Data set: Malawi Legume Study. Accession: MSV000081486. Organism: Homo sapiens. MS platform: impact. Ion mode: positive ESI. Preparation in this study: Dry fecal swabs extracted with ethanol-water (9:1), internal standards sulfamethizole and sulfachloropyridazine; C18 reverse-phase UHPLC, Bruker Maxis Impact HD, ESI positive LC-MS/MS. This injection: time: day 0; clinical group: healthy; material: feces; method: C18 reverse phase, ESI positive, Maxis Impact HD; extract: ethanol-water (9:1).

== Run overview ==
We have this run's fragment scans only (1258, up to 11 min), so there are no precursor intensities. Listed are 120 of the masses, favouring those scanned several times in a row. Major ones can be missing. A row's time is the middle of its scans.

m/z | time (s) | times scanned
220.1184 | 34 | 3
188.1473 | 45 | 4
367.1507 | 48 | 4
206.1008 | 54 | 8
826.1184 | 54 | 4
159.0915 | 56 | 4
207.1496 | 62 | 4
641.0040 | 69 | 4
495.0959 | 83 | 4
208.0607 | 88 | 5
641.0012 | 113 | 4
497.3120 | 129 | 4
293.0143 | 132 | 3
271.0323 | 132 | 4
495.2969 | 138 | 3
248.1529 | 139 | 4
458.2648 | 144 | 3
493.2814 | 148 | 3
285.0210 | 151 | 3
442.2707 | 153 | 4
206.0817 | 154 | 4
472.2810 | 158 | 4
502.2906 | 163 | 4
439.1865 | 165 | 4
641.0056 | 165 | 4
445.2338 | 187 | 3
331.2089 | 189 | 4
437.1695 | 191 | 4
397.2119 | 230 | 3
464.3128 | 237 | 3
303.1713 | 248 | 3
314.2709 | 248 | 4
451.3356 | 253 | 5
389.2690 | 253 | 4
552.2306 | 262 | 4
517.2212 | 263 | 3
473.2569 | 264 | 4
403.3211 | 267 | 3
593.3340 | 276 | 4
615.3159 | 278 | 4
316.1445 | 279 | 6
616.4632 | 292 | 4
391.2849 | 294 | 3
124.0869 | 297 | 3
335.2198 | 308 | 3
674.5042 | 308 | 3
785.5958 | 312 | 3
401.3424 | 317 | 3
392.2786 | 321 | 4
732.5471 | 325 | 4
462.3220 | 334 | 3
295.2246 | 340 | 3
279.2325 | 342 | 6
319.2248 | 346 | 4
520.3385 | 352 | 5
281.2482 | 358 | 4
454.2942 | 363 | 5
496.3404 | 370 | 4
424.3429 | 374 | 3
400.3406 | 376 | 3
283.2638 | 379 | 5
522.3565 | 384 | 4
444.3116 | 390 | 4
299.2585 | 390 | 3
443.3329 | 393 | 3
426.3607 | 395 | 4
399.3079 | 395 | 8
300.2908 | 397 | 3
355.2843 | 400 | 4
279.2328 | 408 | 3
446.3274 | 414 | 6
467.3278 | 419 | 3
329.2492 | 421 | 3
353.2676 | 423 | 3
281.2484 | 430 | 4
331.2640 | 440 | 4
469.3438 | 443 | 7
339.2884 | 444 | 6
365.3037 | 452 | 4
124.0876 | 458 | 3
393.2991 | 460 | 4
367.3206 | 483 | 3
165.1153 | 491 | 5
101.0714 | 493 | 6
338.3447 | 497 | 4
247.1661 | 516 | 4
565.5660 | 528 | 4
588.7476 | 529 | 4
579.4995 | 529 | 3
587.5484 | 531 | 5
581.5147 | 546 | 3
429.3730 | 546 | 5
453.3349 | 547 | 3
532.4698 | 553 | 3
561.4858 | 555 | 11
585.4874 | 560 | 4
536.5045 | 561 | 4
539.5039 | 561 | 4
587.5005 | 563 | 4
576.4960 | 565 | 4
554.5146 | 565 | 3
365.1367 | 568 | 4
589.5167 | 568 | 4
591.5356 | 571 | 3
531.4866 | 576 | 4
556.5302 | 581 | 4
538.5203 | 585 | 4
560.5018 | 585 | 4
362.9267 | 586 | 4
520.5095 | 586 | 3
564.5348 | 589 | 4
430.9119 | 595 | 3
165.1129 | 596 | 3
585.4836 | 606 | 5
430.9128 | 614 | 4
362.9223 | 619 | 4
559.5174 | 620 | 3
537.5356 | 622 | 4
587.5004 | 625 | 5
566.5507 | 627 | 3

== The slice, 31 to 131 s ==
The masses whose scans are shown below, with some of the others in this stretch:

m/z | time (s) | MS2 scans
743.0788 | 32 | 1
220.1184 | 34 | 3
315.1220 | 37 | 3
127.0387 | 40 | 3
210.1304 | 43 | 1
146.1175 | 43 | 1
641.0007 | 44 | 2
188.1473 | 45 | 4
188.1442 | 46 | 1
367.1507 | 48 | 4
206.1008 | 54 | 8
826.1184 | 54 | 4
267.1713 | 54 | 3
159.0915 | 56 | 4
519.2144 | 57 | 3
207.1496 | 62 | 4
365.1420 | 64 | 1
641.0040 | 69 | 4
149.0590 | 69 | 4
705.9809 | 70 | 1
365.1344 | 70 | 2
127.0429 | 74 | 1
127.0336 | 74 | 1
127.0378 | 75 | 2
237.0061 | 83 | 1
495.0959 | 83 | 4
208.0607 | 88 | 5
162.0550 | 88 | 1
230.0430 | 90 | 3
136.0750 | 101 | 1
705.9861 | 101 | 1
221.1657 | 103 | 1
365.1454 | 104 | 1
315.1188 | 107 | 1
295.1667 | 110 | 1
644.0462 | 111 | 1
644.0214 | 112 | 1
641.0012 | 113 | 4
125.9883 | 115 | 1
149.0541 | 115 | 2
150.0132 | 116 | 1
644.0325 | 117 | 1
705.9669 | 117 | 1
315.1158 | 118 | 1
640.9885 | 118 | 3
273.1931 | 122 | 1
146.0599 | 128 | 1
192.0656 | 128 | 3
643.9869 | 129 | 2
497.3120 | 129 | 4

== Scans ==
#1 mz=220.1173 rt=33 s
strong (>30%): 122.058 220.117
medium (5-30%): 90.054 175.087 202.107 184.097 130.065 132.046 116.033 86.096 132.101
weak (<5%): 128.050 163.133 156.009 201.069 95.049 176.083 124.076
[M+H]+ of C9H17NO5, probably pantothenic acid, CC(C)(CO)C(O)C(=O)NCCC(=O)O.
Ranked candidates for C9H17NO5 [M+H]+: pantothenic acid, CC(C)(CO)C(O)C(=O)NCCC(=O)O 85%; not listed 15%
Annotated peaks: 86.096 C5H12N+ (C4H6O5 lost); 95.049 C6H7O+; 130.065 C9H8N+; 132.046 C8H6NO+; 132.101 C6H14NO2+ (C3H4O3 lost); 184.097 C9H14NO3+ (2 H2O lost); 202.107 C9H16NO4+ (H2O lost); 220.117 C9H18NO5+ (precursor)

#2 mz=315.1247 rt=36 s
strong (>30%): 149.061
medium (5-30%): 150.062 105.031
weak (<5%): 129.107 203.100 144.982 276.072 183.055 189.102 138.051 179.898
Ion formula C18H19O5+; adduct and structure open. This scan alone may not settle the call.

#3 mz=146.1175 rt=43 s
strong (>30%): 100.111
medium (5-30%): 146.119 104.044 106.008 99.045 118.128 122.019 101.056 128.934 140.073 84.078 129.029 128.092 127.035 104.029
Tentative composition C7H16NO2+.

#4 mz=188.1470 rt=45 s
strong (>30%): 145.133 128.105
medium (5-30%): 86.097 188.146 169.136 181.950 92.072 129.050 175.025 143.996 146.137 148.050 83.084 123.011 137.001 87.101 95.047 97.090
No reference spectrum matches. No confident formula. Fragments with one fitting formula: 86.097 C5H12N+. Commonly read as 86.097 (leucine or isoleucine immonium), though other structures fit.

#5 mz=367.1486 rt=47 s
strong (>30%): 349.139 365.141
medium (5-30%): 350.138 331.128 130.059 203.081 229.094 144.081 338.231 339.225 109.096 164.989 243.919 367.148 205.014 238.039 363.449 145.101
Tentative composition C17H23N2O7+. This scan alone may not settle the call.

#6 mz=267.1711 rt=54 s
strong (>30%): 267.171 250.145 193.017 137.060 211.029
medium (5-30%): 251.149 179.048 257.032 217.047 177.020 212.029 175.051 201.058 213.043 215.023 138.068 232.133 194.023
C14H23N2O3+; most likely C14H22N2O3 as [M+H]+. No structure assigned.

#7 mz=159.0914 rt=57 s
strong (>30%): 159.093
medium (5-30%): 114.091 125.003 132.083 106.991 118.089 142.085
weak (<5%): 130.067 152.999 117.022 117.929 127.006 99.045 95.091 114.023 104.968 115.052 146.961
Tentative composition C10H11N2+. This scan alone may not settle the call.

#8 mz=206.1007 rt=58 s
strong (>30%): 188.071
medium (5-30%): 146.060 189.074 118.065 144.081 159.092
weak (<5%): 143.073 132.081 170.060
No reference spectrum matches. No confident formula. Fragments with one fitting formula: 144.081 C10H10N+, 118.065 C8H8N+.

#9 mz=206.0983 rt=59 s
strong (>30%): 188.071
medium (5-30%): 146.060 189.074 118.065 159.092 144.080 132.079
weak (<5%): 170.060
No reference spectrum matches. No confident formula. Fragments with one fitting formula: 118.065 C8H8N+.

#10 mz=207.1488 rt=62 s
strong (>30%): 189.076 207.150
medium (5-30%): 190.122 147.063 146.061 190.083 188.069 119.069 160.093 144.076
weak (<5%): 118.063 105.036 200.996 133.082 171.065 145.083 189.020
Ion formula C12H19N2O+; adduct and structure open. This scan alone may not settle the call. Some main peaks are unassigned, so the spectrum may be mixed.

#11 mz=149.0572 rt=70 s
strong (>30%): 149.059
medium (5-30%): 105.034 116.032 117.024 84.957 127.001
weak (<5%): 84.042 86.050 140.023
Tentative composition C7H10NaO2+. This scan alone may not settle the call.

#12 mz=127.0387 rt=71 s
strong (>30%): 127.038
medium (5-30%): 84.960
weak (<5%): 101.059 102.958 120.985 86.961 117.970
Tentative composition C6H7O3+. This scan alone may not settle the call.

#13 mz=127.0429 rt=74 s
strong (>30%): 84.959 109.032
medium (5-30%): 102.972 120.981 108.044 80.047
Reads as inorganic or metal-containing ion. This scan alone may not settle the call.

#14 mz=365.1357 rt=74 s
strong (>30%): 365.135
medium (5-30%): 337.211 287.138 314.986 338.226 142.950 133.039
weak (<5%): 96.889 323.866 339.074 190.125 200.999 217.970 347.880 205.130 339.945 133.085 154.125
Ion formula C20H22NaO5+; adduct and structure open. Another ion of the same compound would help confirm this.

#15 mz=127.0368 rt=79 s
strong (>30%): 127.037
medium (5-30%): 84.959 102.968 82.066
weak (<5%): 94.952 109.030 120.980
Reads as inorganic or metal-containing ion.

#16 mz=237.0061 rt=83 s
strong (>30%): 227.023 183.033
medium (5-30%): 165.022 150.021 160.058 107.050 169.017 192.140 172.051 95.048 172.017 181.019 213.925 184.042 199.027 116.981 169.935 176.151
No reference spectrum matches. No confident formula.

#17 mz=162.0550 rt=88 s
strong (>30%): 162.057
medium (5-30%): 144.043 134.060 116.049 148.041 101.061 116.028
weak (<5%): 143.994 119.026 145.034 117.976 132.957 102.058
Ion formula C9H8NO2+; adduct and structure open. Possibly formed in the source.

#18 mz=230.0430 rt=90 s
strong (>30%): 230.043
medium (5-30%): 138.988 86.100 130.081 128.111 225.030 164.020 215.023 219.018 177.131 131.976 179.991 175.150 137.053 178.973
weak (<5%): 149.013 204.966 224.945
Tentative composition C10H9NNaO4+. Another ion of the same compound would help confirm this.

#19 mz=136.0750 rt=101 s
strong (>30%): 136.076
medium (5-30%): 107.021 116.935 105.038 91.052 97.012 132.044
Tentative composition C8H10NO+. This scan alone may not settle the call.

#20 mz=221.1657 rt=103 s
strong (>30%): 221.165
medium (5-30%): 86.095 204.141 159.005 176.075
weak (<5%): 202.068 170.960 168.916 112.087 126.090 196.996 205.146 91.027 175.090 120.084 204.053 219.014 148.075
Ion formula C13H21N2O+; adduct and structure open. This scan alone may not settle the call.

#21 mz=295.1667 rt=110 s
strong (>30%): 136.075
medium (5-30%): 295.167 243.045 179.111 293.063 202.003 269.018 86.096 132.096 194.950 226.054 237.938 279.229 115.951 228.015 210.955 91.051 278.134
Tentative composition C15H23N2O4+.

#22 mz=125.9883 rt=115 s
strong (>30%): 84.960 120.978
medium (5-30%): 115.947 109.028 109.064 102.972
Reads as inorganic or metal-containing ion.

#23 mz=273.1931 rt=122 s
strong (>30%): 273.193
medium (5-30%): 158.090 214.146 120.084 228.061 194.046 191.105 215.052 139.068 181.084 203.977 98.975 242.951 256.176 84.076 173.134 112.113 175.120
Tentative composition C12H25N4O3+. This scan alone may not settle the call.

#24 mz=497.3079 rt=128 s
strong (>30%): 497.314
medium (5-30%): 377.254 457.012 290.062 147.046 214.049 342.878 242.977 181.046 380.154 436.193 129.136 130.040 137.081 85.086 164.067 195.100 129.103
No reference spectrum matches. No confident formula. Fragments with one fitting formula: 130.040 C7H4N3+, 129.103 C6H13N2O+.

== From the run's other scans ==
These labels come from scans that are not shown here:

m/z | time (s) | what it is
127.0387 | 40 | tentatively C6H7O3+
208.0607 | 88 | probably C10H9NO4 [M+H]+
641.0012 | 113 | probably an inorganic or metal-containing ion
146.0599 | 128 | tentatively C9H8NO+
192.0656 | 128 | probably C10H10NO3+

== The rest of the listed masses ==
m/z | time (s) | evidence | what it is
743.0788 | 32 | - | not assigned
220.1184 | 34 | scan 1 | likely pantothenic acid, C9H17NO5 [M+H]+
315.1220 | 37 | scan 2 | probably C18H19O5+
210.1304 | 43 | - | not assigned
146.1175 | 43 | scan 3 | tentatively C7H16NO2+
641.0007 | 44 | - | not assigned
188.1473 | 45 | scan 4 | not assigned
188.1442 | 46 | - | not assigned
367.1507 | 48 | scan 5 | tentatively C17H23N2O7+
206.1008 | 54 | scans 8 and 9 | not assigned
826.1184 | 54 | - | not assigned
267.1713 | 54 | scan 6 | probably C14H22N2O3 [M+H]+
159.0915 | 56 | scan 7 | tentatively C10H11N2+
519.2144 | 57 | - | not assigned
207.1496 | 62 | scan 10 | probably C12H19N2O+ (the spectrum may be mixed)
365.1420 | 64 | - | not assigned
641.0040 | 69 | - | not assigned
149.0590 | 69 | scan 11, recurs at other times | tentatively C7H10NaO2+ (perhaps background, or a peak's tail)
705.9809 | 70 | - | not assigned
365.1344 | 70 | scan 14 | probably C20H22NaO5+
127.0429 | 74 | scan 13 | probably an inorganic or metal-containing ion
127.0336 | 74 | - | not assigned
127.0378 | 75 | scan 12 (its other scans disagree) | tentatively C6H7O3+
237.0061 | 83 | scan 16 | not assigned
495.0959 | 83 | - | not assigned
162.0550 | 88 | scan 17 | probably C9H8NO2+
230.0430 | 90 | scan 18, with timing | probably [M+Na]+ of the molecule that gives 208.0607 (C10H9NO4)
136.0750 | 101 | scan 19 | tentatively C8H10NO+
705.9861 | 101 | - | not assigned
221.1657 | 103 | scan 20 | probably C13H21N2O+
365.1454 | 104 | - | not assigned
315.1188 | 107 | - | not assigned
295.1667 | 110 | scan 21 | tentatively C15H23N2O4+
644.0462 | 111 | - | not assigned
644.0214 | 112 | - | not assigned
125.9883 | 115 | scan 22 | probably an inorganic or metal-containing ion
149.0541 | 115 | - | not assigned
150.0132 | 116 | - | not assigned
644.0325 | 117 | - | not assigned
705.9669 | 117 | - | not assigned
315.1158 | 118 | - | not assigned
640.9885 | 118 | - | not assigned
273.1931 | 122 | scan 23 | tentatively C12H25N4O3+
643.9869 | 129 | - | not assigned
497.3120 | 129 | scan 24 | not assigned

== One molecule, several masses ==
- At 88 s, 2 masses probably come from one molecule, C10H9NO4: 208.0607 [M+H]+ and 230.0430 [M+Na]+.